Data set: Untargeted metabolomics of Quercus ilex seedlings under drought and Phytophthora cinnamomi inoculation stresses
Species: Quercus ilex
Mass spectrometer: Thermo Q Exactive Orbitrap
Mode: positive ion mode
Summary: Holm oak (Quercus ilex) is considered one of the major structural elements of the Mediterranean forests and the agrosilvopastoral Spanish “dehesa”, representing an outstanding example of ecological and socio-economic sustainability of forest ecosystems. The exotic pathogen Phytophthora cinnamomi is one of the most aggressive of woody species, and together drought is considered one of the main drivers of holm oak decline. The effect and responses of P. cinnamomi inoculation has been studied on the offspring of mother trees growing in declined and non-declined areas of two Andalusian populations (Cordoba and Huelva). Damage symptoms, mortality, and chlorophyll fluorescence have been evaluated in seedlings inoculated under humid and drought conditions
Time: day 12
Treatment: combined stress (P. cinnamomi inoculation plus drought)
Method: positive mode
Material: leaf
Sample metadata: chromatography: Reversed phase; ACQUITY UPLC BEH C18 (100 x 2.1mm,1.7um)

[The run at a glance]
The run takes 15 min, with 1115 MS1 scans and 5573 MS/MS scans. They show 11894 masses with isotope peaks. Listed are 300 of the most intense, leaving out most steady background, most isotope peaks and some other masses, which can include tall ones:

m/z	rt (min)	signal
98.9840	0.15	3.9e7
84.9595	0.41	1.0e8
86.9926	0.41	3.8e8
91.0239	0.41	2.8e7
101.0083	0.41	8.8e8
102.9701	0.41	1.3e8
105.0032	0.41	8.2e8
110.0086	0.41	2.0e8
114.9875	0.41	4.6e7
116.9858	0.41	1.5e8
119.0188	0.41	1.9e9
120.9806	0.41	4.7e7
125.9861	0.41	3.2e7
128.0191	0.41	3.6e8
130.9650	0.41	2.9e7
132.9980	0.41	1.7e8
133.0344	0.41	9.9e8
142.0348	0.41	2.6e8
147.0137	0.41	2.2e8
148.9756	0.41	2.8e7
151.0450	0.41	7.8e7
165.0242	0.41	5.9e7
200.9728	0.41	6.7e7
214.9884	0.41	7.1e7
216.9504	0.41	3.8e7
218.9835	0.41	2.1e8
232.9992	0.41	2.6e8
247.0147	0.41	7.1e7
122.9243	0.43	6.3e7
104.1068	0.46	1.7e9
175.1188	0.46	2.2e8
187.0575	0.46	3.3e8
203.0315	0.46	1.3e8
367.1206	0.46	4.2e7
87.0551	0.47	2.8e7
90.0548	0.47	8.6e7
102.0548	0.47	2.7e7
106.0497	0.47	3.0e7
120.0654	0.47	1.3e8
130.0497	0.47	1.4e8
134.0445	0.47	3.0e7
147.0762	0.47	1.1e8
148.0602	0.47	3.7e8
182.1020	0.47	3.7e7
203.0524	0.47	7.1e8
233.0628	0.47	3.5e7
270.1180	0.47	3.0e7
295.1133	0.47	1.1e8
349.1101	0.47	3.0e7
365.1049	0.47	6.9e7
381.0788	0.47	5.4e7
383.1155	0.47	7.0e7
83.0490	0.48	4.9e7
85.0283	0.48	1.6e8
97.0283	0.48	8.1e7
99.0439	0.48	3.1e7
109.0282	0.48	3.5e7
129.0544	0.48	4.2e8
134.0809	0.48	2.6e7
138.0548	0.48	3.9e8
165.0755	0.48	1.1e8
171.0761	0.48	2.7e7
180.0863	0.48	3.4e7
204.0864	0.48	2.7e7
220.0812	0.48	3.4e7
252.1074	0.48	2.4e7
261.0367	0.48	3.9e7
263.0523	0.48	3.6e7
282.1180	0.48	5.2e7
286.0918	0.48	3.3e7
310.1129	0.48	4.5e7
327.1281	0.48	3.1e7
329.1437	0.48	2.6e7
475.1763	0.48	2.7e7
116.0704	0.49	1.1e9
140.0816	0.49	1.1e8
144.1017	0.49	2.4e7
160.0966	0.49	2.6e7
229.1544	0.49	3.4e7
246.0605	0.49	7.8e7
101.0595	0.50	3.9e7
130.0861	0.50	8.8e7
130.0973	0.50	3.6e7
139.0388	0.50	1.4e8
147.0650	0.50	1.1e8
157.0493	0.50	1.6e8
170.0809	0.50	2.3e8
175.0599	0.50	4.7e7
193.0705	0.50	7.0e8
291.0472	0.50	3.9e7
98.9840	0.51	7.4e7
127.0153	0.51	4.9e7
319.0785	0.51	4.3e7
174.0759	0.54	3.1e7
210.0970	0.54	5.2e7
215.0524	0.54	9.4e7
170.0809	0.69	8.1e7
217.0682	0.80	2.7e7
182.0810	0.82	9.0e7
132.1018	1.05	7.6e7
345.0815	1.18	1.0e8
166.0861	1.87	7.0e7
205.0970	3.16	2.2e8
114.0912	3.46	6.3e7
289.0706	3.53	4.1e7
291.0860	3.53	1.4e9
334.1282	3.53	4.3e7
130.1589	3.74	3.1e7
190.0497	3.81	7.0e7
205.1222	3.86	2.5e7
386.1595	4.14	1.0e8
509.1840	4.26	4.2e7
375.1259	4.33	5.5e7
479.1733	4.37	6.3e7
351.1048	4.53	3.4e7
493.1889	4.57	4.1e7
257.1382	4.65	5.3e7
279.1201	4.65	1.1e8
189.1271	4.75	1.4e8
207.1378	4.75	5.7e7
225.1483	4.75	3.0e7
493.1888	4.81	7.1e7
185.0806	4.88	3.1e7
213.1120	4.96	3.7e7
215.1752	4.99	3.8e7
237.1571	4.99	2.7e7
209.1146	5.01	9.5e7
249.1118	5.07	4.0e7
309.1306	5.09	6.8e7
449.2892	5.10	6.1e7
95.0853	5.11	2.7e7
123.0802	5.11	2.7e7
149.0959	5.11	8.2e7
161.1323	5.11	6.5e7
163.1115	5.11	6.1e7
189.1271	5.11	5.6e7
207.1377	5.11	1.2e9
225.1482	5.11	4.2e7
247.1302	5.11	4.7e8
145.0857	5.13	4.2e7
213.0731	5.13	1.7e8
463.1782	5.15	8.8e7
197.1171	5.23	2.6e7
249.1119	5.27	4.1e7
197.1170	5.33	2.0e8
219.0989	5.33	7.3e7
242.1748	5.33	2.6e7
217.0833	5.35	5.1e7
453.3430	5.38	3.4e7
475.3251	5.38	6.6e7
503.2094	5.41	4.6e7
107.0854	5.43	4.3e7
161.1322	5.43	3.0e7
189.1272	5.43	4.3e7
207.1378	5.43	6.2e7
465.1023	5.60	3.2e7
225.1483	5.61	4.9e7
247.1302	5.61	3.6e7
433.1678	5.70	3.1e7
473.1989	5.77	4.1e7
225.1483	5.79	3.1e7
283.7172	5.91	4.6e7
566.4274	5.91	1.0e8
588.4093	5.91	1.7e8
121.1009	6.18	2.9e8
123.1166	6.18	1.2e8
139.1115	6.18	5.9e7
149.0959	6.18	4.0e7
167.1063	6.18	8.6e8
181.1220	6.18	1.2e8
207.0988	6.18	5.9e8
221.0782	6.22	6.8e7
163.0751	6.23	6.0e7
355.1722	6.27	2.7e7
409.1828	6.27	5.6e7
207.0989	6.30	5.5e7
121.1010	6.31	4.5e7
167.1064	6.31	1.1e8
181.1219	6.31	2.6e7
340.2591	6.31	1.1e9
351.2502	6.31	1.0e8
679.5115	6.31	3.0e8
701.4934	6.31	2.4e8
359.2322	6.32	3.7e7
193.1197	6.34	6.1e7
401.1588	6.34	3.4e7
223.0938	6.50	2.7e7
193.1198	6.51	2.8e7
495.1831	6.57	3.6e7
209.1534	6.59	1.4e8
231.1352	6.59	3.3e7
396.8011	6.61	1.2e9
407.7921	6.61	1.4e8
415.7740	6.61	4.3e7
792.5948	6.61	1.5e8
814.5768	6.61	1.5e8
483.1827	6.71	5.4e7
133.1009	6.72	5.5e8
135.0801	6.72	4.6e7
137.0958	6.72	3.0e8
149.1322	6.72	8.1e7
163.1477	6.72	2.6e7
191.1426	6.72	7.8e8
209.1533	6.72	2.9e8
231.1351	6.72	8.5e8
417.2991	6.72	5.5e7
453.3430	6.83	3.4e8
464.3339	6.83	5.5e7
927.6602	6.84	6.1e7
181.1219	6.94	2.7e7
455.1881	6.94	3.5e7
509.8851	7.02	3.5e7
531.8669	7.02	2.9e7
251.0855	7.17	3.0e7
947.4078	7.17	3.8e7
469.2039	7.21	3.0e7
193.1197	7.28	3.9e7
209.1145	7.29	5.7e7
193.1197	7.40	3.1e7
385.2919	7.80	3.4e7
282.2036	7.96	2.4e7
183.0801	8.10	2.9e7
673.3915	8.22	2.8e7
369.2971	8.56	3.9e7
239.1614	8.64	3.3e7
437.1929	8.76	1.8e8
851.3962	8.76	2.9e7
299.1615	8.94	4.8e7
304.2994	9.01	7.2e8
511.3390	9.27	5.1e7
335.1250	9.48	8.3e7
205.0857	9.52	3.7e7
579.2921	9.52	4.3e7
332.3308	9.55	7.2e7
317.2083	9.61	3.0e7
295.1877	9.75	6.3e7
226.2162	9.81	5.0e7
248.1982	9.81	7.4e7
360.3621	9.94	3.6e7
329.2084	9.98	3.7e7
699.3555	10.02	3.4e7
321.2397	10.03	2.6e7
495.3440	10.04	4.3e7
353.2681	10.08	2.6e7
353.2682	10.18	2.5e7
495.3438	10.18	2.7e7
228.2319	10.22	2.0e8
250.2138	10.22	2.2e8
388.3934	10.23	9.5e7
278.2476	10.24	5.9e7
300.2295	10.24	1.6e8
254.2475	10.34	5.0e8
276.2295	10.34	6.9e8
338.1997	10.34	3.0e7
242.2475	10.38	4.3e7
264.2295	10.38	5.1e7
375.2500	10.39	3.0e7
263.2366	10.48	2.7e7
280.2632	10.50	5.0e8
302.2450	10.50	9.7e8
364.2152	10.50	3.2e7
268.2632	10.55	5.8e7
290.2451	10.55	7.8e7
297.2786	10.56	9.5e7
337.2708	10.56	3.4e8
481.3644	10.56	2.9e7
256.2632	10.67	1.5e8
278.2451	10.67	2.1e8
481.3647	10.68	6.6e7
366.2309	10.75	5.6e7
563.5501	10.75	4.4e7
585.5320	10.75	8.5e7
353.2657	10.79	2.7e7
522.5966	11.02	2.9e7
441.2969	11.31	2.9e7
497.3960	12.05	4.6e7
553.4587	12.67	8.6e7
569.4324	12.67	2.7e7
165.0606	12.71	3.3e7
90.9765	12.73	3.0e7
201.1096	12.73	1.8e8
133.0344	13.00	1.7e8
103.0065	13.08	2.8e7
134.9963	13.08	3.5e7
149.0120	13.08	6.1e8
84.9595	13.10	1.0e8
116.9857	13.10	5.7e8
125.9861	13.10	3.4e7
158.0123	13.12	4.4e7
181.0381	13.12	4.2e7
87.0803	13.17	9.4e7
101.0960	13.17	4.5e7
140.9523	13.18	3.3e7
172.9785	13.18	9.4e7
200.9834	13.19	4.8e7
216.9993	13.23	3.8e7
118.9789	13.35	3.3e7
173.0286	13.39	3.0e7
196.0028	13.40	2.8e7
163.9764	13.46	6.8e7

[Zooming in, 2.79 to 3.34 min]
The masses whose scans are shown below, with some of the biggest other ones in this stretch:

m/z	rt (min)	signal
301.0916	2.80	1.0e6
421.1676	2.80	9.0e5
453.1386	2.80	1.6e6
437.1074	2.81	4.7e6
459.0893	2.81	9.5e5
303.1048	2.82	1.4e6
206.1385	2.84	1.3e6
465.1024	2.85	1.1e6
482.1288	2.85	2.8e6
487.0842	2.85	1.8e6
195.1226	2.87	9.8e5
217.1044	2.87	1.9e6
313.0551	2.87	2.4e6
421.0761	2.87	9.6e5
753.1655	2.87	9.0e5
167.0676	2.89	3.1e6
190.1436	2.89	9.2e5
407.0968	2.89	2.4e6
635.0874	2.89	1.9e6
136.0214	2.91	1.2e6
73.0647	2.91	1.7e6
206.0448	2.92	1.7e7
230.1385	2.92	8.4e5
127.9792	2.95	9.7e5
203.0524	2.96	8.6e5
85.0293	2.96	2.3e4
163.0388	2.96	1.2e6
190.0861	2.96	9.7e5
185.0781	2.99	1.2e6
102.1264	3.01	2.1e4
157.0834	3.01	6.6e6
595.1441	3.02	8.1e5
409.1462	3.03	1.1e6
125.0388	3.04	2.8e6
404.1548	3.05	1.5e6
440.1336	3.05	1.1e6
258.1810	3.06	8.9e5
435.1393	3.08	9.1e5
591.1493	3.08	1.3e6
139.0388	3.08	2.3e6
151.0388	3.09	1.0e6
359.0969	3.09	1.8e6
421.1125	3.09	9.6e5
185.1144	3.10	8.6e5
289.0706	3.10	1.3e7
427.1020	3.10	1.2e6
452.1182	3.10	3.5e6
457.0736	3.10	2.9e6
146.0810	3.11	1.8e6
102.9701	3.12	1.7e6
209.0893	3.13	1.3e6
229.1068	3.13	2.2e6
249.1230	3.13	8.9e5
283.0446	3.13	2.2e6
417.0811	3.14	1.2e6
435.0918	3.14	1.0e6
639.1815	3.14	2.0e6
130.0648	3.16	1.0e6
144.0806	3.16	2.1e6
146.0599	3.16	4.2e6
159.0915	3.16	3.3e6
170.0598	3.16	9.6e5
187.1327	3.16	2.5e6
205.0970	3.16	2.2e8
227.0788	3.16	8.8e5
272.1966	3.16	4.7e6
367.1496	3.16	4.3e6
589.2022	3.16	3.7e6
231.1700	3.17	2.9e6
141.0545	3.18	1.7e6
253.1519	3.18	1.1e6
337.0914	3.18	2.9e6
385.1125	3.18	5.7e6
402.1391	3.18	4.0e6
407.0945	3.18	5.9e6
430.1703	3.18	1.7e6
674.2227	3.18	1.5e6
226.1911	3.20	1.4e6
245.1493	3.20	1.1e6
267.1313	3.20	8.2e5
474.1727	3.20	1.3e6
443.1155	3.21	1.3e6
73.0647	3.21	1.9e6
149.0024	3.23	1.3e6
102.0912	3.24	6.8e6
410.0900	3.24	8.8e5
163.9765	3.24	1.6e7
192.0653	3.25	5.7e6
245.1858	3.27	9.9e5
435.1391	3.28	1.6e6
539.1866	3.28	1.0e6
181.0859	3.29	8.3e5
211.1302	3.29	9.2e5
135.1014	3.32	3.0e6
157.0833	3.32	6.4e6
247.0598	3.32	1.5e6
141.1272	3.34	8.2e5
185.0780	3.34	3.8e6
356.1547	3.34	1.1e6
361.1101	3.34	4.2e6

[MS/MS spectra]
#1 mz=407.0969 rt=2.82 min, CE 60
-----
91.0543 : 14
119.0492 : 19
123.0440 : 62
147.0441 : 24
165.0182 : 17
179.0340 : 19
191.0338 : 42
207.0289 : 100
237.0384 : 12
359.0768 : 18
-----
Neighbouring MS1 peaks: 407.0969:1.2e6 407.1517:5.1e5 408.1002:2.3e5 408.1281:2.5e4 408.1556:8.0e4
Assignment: The ion is C19H19O10+.
Fragment ions:
  359.0768 C18H15O8+ loss of CH4O2
  237.0384 C11H9O6+
  207.0289 C10H7O5+
  191.0338 C10H7O4+
  179.0340 C9H7O4+
  165.0182 C8H5O4+
  147.0441 C9H7O2+
  123.0440 C7H7O2+
  119.0492 C8H7O+
  91.0543 C7H7+

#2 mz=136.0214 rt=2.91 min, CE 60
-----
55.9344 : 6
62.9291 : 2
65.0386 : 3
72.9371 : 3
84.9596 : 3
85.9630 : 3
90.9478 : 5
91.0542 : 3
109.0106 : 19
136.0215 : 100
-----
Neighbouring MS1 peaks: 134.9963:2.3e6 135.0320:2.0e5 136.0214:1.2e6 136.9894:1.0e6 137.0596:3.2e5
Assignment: The ion is C7H6NS+.

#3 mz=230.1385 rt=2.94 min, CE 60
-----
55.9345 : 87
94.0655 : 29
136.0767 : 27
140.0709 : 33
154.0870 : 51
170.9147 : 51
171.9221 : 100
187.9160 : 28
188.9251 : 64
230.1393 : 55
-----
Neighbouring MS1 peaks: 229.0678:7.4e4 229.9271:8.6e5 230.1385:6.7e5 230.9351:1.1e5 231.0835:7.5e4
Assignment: The ion is C11H20NO4+. A better scan would help confirm this. Much of the strong signal is not assigned to this ion. The spectrum may be mixed.

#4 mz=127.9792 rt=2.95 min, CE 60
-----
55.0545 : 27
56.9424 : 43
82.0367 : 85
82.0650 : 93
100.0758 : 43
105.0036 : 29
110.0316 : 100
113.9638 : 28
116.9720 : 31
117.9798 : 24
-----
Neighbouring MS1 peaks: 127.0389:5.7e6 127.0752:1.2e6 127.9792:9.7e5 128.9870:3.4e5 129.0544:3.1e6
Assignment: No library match. Formula: undetermined. The spectrum may be mixed.

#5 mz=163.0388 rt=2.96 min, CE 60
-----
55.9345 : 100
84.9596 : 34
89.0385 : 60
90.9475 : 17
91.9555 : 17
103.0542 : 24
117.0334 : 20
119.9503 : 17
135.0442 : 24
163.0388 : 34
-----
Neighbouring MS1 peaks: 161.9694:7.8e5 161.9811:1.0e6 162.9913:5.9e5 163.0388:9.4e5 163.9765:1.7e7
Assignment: Ion formula probably C9H7O3+. Much of the strong signal is not assigned to this ion. The spectrum may be mixed.

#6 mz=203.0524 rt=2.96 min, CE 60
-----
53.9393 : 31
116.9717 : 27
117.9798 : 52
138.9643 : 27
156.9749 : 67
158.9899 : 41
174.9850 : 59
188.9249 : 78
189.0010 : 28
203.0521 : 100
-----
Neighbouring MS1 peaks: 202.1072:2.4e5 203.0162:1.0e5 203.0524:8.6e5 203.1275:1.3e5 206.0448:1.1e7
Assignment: Ion formula probably C6H12NaO6+. The call may need more than this one scan. Much of the strong signal is not assigned to this ion.

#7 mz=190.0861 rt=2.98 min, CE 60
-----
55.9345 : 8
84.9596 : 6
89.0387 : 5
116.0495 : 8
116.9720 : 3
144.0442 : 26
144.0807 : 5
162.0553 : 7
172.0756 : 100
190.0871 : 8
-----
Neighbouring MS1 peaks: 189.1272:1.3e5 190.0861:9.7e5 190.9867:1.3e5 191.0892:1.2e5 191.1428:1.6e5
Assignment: Likely formula C11H11NO2 ([M+H]+, ion C11H12NO2+).
Fragment ions:
  190.0871 precursor
  172.0756 C11H10NO+ loss of H2O
  162.0553 C9H8NO2+ loss of C2H4
  144.0807 C10H10N+ loss of CH2O2
  144.0442 C9H6NO+ loss of C2H6O
  116.0495 C8H6N+ loss of C3H6O2
  89.0387 C7H5+

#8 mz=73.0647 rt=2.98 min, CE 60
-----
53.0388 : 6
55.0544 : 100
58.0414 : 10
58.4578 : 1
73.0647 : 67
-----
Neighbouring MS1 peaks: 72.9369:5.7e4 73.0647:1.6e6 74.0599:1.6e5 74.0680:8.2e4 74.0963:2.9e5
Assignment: Likely formula C4H8O ([M+H]+, ion C4H9O+). Class: Organooxygen compounds.
Fragment ions:
  73.0647 precursor
  55.0544 C4H7+ loss of H2O
Chance of each structure for C4H8O [M+H]+:
  Butanone, CCC(C)=O, p=0.30
  2-methylpropanal, CC(C)C=O, p=0.11
  not listed, p=0.59

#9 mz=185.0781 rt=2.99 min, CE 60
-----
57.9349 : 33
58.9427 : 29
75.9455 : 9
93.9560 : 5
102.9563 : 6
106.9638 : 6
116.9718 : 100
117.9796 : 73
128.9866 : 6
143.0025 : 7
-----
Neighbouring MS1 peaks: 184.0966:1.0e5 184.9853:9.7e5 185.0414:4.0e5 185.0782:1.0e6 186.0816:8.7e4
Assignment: Ion formula probably C7H14NaO4+. The call may need more than this one scan. Much of the strong signal is not assigned to this ion. The spectrum may be mixed.

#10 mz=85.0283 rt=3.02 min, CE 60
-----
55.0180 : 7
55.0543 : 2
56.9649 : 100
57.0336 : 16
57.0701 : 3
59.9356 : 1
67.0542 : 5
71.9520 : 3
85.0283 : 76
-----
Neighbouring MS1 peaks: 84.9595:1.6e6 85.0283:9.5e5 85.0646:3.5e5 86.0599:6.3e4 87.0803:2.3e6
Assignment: Likely formula C4H4O2 ([M+H]+, ion C4H5O2+). The spectrum may be mixed.

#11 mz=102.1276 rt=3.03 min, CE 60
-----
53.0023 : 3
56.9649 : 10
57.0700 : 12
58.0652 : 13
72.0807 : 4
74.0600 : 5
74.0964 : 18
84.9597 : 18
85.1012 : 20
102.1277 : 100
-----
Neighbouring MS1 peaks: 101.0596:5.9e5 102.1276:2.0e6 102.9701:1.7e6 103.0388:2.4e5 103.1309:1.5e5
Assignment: Likely formula C6H15N ([M+H]+, ion C6H16N+).
Fragment ions:
  102.1277 precursor
  85.1012 C6H13+ loss of NH3
  74.0964 C4H12N+ loss of C2H4
  72.0807 C4H10N+ loss of C2H6
  58.0652 C3H8N+ loss of C3H8
  57.0700 C4H9+ loss of C2H7N
Chance of each structure for C6H15N [M+H]+:
  Triethylamine, CCN(CC)CC, p=0.42
  not listed, p=0.58

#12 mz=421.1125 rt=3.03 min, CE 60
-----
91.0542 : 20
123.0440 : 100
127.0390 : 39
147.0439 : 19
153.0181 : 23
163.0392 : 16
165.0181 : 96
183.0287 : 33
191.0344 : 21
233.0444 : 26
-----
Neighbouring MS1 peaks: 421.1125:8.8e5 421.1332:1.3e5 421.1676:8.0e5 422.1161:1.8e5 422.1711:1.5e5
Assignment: Likely formula C20H20O10 ([M+H]+, ion C20H21O10+). The spectrum may be mixed.
Fragment ions:
  233.0444 C12H9O5+
  191.0344 C10H7O4+
  183.0287 C8H7O5+
  165.0181 C8H5O4+
  163.0392 C9H7O3+
  153.0181 C7H5O4+
  147.0439 C9H7O2+
  127.0390 C6H7O3+
  123.0440 C7H7O2+
  91.0542 C7H7+

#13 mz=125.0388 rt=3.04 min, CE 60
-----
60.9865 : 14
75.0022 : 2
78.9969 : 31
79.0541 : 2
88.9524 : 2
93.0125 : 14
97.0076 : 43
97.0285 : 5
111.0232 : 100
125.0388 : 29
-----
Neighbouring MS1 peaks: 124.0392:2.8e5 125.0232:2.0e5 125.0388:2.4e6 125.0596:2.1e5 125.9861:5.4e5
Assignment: Likely aluminium adduct ion: AlC2H10O4+.

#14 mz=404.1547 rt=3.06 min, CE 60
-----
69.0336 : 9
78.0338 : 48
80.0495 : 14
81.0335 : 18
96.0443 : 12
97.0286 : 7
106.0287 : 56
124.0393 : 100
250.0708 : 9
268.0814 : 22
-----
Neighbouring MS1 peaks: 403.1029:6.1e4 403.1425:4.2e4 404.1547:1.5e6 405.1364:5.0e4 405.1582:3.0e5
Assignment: The ion is C17H26NO10+.
Fragment ions:
  268.0814 C12H14NO6+
  124.0393 C6H6NO2+
  106.0287 C6H4NO+
  97.0286 C5H5O2+
  96.0443 C5H6NO+
  81.0335 C5H5O+
  80.0495 C5H6N+
  78.0338 C5H4N+
  69.0336 C4H5O+

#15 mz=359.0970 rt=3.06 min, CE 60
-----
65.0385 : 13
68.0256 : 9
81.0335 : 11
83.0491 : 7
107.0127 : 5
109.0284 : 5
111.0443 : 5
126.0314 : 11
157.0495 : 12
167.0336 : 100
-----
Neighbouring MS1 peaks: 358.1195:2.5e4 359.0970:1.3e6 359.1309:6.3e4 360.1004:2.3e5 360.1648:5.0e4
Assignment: Likely formula C15H18O10 ([M+H]+, ion C15H19O10+). Class: Organooxygen compounds.
Fragment ions:
  167.0336 C8H7O4+
  157.0495 C7H9O4+
  126.0314 C6H6O3+•
  111.0443 C6H7O2+
  109.0284 C6H5O2+
  83.0491 C5H7O+
  81.0335 C5H5O+
  65.0385 C5H5+

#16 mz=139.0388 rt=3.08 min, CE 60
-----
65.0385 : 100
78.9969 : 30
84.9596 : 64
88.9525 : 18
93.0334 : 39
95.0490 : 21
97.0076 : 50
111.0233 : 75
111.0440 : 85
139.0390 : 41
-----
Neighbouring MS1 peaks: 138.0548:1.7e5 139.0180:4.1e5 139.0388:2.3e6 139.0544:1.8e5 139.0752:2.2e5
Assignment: Ion formula probably C7H7O3+. May be an in-source fragment.
Fragment ions:
  139.0390 precursor
  111.0440 C6H7O2+ loss of CO
  95.0490 C6H7O+ loss of CO2
  93.0334 C6H5O+ loss of CH2O2
  65.0385 C5H5+ loss of C2H2O3

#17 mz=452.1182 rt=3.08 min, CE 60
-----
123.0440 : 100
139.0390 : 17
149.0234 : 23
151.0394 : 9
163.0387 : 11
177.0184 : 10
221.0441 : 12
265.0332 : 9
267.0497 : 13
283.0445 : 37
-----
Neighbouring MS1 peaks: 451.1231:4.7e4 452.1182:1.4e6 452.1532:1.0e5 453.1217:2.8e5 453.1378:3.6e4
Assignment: The ion is C20H22NO11+.
Fragment ions:
  283.0445 C12H11O8+
  267.0497 C12H11O7+
  265.0332 C12H9O7+
  221.0441 C11H9O5+
  177.0184 C9H5O4+
  163.0387 C9H7O3+
  151.0394 C8H7O3+
  149.0234 C8H5O3+
  139.0390 C7H7O3+
  123.0440 C7H7O2+

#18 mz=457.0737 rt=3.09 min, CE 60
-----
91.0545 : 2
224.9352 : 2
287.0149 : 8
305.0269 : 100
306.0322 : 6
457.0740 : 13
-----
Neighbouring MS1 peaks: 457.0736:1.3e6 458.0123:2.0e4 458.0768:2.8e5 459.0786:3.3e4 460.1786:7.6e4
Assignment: Ion formula probably C20H18NaO11+.
Fragment ions:
  457.0740 precursor
  305.0269 C12H10NaO8+

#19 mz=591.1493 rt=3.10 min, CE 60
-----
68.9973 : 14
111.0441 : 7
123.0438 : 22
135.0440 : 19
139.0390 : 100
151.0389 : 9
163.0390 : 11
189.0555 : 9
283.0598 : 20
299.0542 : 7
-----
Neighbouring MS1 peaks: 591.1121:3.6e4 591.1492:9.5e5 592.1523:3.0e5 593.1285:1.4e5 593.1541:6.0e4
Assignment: Likely formula C31H26O12 ([M+H]+, ion C31H27O12+).
Fragment ions:
  299.0542 C16H11O6+
  283.0598 C16H11O5+
  189.0555 C11H9O3+
  163.0390 C9H7O3+
  151.0389 C8H7O3+
  139.0390 C7H7O3+
  135.0440 C8H7O2+
  123.0438 C7H7O2+
  111.0441 C6H7O2+
  68.9973 C3HO2+

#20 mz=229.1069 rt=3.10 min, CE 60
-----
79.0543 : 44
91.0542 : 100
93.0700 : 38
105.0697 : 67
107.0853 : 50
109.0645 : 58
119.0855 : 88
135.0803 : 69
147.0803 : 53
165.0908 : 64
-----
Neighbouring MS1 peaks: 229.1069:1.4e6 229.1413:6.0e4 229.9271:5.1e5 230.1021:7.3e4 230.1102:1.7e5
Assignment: Likely formula C11H16O5 ([M+H]+, ion C11H17O5+).
Fragment ions:
  165.0908 C10H13O2+ loss of CH2O2 + H2O
  147.0803 C10H11O+
  135.0803 C9H11O+ loss of C2H6O4
  119.0855 C9H11+
  109.0645 C7H9O+
  107.0853 C8H11+
  105.0697 C8H9+
  93.0700 C7H9+
  91.0542 C7H7+
  79.0543 C6H7+

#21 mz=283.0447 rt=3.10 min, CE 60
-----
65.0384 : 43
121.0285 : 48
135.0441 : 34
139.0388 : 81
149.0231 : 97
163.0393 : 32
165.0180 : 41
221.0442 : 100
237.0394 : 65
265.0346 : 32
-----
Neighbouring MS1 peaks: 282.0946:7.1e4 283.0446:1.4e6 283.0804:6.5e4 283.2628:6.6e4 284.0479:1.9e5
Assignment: Appears at about the same time as scan 17, which has this ion among its fragments, so it may be a piece broken off in the ion source. Going by this scan only: The ion is C12H11O8+.
Fragment ions:
  265.0346 C12H9O7+ loss of H2O
  237.0394 C11H9O6+ loss of CH2O2
  221.0442 C11H9O5+ loss of CH2O3
  165.0180 C8H5O4+
  163.0393 C9H7O3+
  149.0231 C8H5O3+
  139.0388 C7H7O3+
  135.0441 C8H7O2+
  121.0285 C7H5O2+
  65.0384 C5H5+

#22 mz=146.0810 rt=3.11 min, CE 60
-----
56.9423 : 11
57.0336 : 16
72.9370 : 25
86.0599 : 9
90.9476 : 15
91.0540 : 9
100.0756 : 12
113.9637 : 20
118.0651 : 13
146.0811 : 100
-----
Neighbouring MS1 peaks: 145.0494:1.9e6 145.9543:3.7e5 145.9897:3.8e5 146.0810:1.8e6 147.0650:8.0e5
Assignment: Ion formula probably C6H12NO3+.

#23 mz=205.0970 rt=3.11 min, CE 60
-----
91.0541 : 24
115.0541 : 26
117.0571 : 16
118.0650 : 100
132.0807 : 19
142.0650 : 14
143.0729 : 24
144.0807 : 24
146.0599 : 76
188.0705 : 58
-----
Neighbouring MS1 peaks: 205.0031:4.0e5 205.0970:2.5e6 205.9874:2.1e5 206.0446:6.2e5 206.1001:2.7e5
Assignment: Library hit: Tryptophan; C11H12N2O2; [M+H]+; NC(Cc1c[nH]c2ccccc12)C(=O)O.
Fragment ions:
  188.0705 C11H10NO2+ loss of NH3
  146.0599 C9H8NO+ loss of C2H5NO
  144.0807 C10H10N+ loss of CH3NO2
  143.0729 C10H9N+•
  142.0650 C10H8N+ loss of CH5NO2
  132.0807 C9H10N+ loss of C2H3NO2
  118.0650 C8H8N+ loss of C3H5NO2
  117.0571 C8H7N+•
  115.0541 C9H7+ loss of C2H6N2O2
  91.0541 C7H7+

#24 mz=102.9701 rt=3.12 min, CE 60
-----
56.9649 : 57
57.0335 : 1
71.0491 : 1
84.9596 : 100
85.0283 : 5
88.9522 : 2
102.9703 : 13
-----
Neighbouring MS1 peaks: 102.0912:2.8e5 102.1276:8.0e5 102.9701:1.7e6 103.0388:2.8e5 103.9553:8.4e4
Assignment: Likely inorganic or metal-containing ion.

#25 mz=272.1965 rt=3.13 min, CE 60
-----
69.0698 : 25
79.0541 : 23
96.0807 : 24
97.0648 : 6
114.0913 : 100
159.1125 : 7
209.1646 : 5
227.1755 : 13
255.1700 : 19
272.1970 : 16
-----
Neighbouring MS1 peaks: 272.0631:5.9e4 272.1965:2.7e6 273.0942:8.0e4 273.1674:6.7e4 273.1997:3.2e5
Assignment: Likely formula C13H25N3O3 ([M+H]+, ion C13H26N3O3+).
Fragment ions:
  272.1970 precursor
  255.1700 C13H23N2O3+ loss of NH3
  227.1755 C12H23N2O2+ loss of CH3NO
  209.1646 C12H21N2O+ loss of CH5NO2
  159.1125 C7H15N2O2+
  114.0913 C6H12NO+
  97.0648 C6H9O+
  96.0807 C6H10N+
  79.0541 C6H7+
  69.0698 C5H9+
Chance of each structure for C13H25N3O3 [M+H]+:
  NC(=O)CCCCCNC(=O)CCCCCNC=O (in silico), p=0.12
  not listed, p=0.88

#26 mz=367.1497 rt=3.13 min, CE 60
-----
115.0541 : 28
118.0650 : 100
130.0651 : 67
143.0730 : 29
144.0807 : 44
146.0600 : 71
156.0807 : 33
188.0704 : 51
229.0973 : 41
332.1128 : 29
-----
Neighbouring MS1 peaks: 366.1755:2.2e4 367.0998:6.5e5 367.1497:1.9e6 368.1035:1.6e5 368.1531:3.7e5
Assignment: Formula C17H22N2O7, ion [M+H]+. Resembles 1-beta-D-Glucopyranosyl-L-tryptophan (NC(Cc1cn(C2OC(CO)C(O)C(O)C2O)c2ccccc12)C(=O)O) but not peak for peak; possibly an isomer.
Fragment ions:
  332.1128 C17H18NO6+ loss of H2O + NH3
  229.0973 C13H13N2O2+
  188.0704 C11H10NO2+
  156.0807 C11H10N+
  146.0600 C9H8NO+
  144.0807 C10H10N+
  143.0730 C10H9N+•
  130.0651 C9H8N+
  118.0650 C8H8N+

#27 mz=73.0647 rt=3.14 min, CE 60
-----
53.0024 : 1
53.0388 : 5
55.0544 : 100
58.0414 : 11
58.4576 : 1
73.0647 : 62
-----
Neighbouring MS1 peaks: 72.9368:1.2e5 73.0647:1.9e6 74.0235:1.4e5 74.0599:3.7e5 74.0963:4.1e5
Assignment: Likely formula C4H8O ([M+H]+, ion C4H9O+).
Fragment ions:
  73.0647 precursor
  55.0544 C4H7+ loss of H2O
Chance of each structure for C4H8O [M+H]+:
  Butanone, CCC(C)=O, p=0.30
  2-methylpropanal, CC(C)C=O, p=0.11
  not listed, p=0.59

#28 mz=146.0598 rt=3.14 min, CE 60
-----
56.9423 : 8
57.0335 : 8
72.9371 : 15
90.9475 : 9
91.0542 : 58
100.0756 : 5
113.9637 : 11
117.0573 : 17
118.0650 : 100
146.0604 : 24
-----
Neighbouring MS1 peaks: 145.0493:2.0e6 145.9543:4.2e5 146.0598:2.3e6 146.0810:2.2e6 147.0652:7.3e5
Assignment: Comes out with scan 23, which has this ion among its fragments, so it may be a piece broken off in the ion source. Going by this scan only: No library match. Formula: undetermined. Losses from the precursor: CO to 118.0650. By mass alone: 118.0650 C8H8N+, 91.0542 C7H7+. Possible markers: 91.0542 (benzyl or tropylium). The spectrum may be mixed.

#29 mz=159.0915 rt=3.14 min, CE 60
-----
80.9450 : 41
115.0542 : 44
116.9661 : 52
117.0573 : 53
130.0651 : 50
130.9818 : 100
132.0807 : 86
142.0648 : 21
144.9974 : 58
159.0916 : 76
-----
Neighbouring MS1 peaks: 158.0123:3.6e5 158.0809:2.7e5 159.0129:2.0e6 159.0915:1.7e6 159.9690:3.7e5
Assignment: Ion formula probably C10H11N2+. The spectrum may be mixed.

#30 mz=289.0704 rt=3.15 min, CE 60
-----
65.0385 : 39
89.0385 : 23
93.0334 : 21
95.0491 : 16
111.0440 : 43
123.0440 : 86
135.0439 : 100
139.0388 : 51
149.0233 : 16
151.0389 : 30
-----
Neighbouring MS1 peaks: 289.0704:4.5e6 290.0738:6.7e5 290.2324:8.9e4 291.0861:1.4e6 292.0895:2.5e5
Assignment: Likely formula C15H12O6 ([M+H]+, ion C15H13O6+).
Fragment ions:
  151.0389 C8H7O3+
  149.0233 C8H5O3+
  139.0388 C7H7O3+
  135.0439 C8H7O2+
  123.0440 C7H7O2+
  111.0440 C6H7O2+
  95.0491 C6H7O+
  93.0334 C6H5O+
  89.0385 C7H5+
  65.0385 C5H5+
Chance of each structure for C15H12O6 [M+H]+:
  2-(3,4-dihydroxyphenyl)-2H-chromene-3,5,7-triol, OC1=Cc2c(O)cc(O)cc2OC1c1ccc(O)c(O)c1, p=0.11
  O=C1Oc2cc(O)cc(O)c2CC1c1ccc(O)cc1O, p=0.03
  2-(2,6-dihydroxyphenyl)-5,7-dihydroxy-4H-chromen-3-one, O=C1Cc2c(O)cc(O)cc2OC1c1c(O)cccc1O, p=0.03
  not listed, p=0.83

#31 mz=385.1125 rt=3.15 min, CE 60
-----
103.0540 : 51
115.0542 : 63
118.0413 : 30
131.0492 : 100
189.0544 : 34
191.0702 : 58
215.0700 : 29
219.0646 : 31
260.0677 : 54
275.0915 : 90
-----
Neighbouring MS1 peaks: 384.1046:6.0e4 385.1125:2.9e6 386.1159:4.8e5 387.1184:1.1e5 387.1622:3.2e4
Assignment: Ion formula probably C17H21O10+.
Fragment ions:
  275.0915 C15H15O5+
  260.0677 C14H12O5+•
  219.0646 C12H11O4+
  215.0700 C13H11O3+
  191.0702 C11H11O3+
  189.0544 C11H9O3+
  131.0492 C9H7O+
  118.0413 C8H6O+•
  115.0542 C9H7+
  103.0540 C8H7+

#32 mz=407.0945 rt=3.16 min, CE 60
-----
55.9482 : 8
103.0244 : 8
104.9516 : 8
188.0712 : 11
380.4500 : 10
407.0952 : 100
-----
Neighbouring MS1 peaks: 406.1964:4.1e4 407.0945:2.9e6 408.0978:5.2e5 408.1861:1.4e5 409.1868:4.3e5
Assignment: Comes out with scan 31, and the two masses fit one molecule, C17H20O10, as [M+H]+ there and [M+Na]+ here. So this ion is probably C17H20NaO10+.

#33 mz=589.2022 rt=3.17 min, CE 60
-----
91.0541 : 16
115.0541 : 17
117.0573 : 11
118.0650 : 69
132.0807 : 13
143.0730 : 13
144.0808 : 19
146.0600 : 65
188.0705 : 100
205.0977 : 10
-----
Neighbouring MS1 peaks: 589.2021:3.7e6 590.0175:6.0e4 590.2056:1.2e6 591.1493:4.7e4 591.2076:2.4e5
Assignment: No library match. Formula: undetermined. By mass alone: 144.0808 C10H10N+, 132.0807 C9H10N+, 118.0650 C8H8N+, 115.0541 C9H7+, 91.0541 C7H7+. Possible markers: 91.0541 (benzyl or tropylium).

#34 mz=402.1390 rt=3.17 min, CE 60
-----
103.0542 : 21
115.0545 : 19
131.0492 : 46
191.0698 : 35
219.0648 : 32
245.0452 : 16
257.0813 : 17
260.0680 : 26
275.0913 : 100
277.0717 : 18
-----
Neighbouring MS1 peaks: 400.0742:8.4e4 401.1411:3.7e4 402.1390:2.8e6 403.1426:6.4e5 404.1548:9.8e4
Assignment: Appears at about the same time as scan 31, and together they fit one molecule, C17H20O10, as [M+H]+ there and [M+NH4]+ here. So this ion is probably C17H24NO10+.
Fragment ions:
  275.0913 C15H15O5+
  260.0680 C14H12O5+•
  257.0813 C15H13O4+
  219.0648 C12H11O4+
  191.0698 C11H11O3+
  131.0492 C9H7O+
  115.0545 C9H7+
  103.0542 C8H7+

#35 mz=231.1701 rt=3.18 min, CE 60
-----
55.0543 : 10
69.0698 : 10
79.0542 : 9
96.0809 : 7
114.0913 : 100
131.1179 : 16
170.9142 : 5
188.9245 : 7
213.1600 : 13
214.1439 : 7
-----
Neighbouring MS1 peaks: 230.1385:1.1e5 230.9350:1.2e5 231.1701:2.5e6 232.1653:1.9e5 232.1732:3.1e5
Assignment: The ion is C11H23N2O3+.
Fragment ions:
  214.1439 C11H20NO3+ loss of NH3
  213.1600 C11H21N2O2+ loss of H2O
  131.1179 C6H15N2O+
  114.0913 C6H12NO+
  96.0809 C6H10N+
  79.0542 C6H7+
  69.0698 C5H9+
  55.0543 C4H7+
Chance of each structure for C11H22N2O3 [M+H]+:
  6-(5-hydroxypentanoylamino)hexanamide, NC(=O)CCCCCNC(=O)CCCCO, p=0.25
  not listed, p=0.75

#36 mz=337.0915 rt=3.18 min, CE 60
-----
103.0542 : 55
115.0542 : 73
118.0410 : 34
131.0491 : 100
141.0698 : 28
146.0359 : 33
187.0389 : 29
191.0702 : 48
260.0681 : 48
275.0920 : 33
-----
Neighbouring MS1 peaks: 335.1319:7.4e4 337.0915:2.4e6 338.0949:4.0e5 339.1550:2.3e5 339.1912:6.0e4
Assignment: The ion is C16H17O8+.
Fragment ions:
  275.0920 C15H15O5+ loss of CH2O3
  260.0681 C14H12O5+•
  191.0702 C11H11O3+
  187.0389 C11H7O3+
  146.0359 C9H6O2+•
  141.0698 C11H9+
  131.0491 C9H7O+
  118.0410 C8H6O+•
  115.0542 C9H7+
  103.0542 C8H7+

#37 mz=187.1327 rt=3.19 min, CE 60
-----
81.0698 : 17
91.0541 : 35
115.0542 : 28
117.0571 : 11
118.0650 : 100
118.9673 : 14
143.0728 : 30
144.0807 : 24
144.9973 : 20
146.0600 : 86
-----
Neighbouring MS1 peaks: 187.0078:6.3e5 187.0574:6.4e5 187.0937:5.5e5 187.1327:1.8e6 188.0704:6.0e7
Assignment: Ion formula probably C10H19O3+. Much of the strong signal is not assigned to this ion. The spectrum may be mixed.

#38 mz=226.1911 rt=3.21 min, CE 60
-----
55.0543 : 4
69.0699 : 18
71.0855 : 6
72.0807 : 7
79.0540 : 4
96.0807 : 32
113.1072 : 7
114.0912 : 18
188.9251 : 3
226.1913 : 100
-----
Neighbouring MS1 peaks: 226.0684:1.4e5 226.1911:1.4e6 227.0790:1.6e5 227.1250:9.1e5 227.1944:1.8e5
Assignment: Likely formula C12H23N3O ([M+H]+, ion C12H24N3O+).
Fragment ions:
  226.1913 precursor
  114.0912 C6H12NO+
  113.1072 C6H13N2+
  96.0807 C6H10N+
  79.0540 C6H7+
  72.0807 C4H10N+
  71.0855 C5H11+
  69.0699 C5H9+
  55.0543 C4H7+

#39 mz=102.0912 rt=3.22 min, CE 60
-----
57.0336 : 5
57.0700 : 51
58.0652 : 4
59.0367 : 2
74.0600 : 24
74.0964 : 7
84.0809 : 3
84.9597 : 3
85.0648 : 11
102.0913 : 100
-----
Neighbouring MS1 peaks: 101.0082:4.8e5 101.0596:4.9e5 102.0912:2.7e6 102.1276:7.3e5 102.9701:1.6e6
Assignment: The ion is C5H12NO+.
Fragment ions:
  102.0913 precursor
  85.0648 C5H9O+ loss of NH3
  84.0809 C5H10N+ loss of H2O
  74.0964 C4H12N+ loss of CO
  74.0600 C3H8NO+ loss of C2H4
  58.0652 C3H8N+ loss of C2H4O
  57.0700 C4H9+ loss of CH3NO
  57.0336 C3H5O+ loss of C2H7N

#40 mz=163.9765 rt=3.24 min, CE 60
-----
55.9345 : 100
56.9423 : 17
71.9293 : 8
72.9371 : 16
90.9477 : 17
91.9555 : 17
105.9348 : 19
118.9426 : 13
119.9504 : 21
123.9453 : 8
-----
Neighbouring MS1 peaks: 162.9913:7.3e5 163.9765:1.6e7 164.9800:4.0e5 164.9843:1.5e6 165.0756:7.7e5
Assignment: Likely inorganic or metal-containing ion.

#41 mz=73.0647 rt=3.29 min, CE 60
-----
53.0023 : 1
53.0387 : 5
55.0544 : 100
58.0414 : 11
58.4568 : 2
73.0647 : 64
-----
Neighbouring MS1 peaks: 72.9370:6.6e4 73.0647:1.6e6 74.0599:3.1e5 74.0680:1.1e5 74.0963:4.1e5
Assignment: Likely formula C4H8O ([M+H]+, ion C4H9O+).
Fragment ions:
  73.0647 precursor
  55.0544 C4H7+ loss of H2O
Chance of each structure for C4H8O [M+H]+:
  Butanone, CCC(C)=O, p=0.30
  2-methylpropanal, CC(C)C=O, p=0.11
  not listed, p=0.59

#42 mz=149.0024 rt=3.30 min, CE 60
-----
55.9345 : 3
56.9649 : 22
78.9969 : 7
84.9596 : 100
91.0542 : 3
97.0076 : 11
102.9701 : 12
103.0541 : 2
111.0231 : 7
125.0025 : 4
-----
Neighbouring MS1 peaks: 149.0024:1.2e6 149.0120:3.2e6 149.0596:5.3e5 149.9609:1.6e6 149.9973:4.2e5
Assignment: Likely calcium adduct ion: CaC5H5N2O+. The spectrum may be mixed.

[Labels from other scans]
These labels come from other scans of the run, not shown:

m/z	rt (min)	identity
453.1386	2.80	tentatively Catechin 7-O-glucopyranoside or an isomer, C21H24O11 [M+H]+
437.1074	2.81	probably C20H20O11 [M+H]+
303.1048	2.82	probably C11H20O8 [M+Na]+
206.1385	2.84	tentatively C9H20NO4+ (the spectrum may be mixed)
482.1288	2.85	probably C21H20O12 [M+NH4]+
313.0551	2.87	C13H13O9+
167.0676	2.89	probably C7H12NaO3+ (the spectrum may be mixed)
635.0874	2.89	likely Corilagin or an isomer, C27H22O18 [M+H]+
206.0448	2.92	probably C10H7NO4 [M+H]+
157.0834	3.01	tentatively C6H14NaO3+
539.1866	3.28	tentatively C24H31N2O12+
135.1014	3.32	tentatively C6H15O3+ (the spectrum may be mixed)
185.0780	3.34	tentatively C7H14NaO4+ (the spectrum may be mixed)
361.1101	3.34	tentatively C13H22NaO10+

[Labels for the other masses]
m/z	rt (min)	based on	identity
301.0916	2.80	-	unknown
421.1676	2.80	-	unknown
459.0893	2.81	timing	probably [M+Na]+ of the molecule that gives 437.1074 (C20H20O11)
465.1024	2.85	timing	probably [M+H]+ of the molecule that gives 482.1288 (C21H20O12)
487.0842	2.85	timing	probably [M+Na]+ of the molecule that gives 482.1288 (C21H20O12)
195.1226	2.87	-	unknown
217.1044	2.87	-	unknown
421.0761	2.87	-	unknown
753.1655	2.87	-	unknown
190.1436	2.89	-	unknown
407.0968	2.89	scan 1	C19H19O10+
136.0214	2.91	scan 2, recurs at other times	probably C7H6NS+ (perhaps background, or a peak's tail)
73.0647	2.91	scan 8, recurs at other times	probably C4H8O [M+H]+ (perhaps background, or a peak's tail)
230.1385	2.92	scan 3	probably C11H20NO4+ (the spectrum may be mixed)
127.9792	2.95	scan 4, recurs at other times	unknown (perhaps background, or a peak's tail)
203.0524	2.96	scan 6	tentatively C6H12NaO6+ (the spectrum may be mixed)
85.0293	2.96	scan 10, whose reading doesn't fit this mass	unknown
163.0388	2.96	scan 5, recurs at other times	tentatively C9H7O3+ (the spectrum may be mixed) (perhaps background, or a peak's tail)
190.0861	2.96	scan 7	probably C11H11NO2 [M+H]+
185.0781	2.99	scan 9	tentatively C7H14NaO4+ (the spectrum may be mixed)
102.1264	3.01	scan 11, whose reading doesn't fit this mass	unknown
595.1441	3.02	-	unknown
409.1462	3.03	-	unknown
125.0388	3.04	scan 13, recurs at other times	probably an aluminium adduct ion (perhaps background, or a peak's tail)
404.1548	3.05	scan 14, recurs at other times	C17H26NO10+ (perhaps background, or a peak's tail)
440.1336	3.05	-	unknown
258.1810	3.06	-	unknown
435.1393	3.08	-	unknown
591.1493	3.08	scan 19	probably C31H26O12 [M+H]+
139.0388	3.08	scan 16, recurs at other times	tentatively C7H7O3+ (perhaps background, or a peak's tail)
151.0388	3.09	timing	probably an in-source fragment of the molecule that gives 289.0706 (C15H12O6)
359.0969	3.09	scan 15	probably C15H18O10 [M+H]+
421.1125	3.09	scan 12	probably C20H20O10 [M+H]+ (the spectrum may be mixed)
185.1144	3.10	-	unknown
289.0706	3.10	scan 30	probably C15H12O6 [M+H]+
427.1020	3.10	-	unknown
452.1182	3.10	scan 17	C20H22NO11+
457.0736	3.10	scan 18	tentatively C20H18NaO11+
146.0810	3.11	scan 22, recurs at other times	tentatively C6H12NO3+ (perhaps background, or a peak's tail)
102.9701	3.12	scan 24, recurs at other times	probably an inorganic or metal-containing ion (perhaps background, or a peak's tail)
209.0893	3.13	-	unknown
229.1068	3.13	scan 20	probably C11H16O5 [M+H]+
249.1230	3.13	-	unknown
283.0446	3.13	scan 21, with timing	C12H11O8+, probably an in-source fragment of the molecule that gives 452.1182 (C20H22NO11+)
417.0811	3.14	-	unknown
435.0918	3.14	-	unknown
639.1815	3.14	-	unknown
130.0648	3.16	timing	probably an in-source fragment of the molecule that gives 367.1496 (tentatively 1-beta-D-Glucopyranosyl-L-tryptophan or an isomer)
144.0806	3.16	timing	probably an in-source fragment of the molecule that gives 205.0970 (putatively Tryptophan)
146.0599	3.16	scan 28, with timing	probably an in-source fragment of the molecule that gives 205.0970 (putatively Tryptophan)
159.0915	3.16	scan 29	tentatively C10H11N2+ (the spectrum may be mixed)
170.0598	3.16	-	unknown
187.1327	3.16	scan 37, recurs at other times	tentatively C10H19O3+ (the spectrum may be mixed) (perhaps background, or a peak's tail)
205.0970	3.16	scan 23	putatively Tryptophan, C11H12N2O2 [M+H]+
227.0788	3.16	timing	probably [M+Na]+ of the molecule that gives 205.0970 (putatively Tryptophan)
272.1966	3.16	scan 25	probably C13H25N3O3 [M+H]+
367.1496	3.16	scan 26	tentatively 1-beta-D-Glucopyranosyl-L-tryptophan or an isomer, C17H22N2O7 [M+H]+
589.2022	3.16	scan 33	unknown
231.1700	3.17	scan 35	C11H23N2O3+
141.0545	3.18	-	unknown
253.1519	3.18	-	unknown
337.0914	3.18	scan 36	C16H17O8+
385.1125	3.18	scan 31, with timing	probably [M+H]+ of the molecule that gives 402.1391 (C17H20O10)
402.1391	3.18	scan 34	probably C17H20O10 [M+NH4]+
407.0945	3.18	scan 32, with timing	probably [M+Na]+ of the molecule that gives 402.1391 (C17H20O10)
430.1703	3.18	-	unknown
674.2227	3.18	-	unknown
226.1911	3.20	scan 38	probably C12H23N3O [M+H]+
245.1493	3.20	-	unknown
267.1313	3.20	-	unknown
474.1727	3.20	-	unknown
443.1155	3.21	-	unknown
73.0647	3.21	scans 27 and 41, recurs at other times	probably C4H8O [M+H]+ (perhaps background, or a peak's tail)
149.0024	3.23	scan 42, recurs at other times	probably a calcium adduct ion (perhaps background, or a peak's tail)
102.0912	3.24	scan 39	C5H12NO+
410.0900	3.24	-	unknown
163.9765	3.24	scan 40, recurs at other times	probably an inorganic or metal-containing ion (perhaps background, or a peak's tail)
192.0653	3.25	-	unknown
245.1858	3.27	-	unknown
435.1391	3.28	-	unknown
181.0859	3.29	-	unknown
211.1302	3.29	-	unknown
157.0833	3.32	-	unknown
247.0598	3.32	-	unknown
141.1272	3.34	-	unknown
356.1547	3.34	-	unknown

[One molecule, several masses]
- At 2.81 min, 2 masses probably come from one molecule, C20H20O11: 437.1074 [M+H]+ and 459.0893 [M+Na]+.
- At 2.85 min, 3 masses probably come from one molecule, C21H20O12: 482.1288 [M+NH4]+, 465.1024 [M+H]+ and 487.0842 [M+Na]+.
- At 3.10 min, 2 masses probably come from one molecule, C15H12O6: 289.0706 [M+H]+ and 151.0388 fragment.
- At 3.16 min, 4 masses probably come from one molecule, putatively Tryptophan (C11H12N2O2): 205.0970 [M+H]+, 227.0788 [M+Na]+, 144.0806 fragment and 146.0599 fragment.
- At 3.16 min, 2 masses probably come from one molecule, tentatively 1-beta-D-Glucopyranosyl-L-tryptophan or an isomer (C17H22N2O7): 367.1496 [M+H]+ and 130.0648 fragment.
- At 3.18 min, 3 masses probably come from one molecule, C17H20O10: 402.1391 [M+NH4]+, 385.1125 [M+H]+ and 407.0945 [M+Na]+.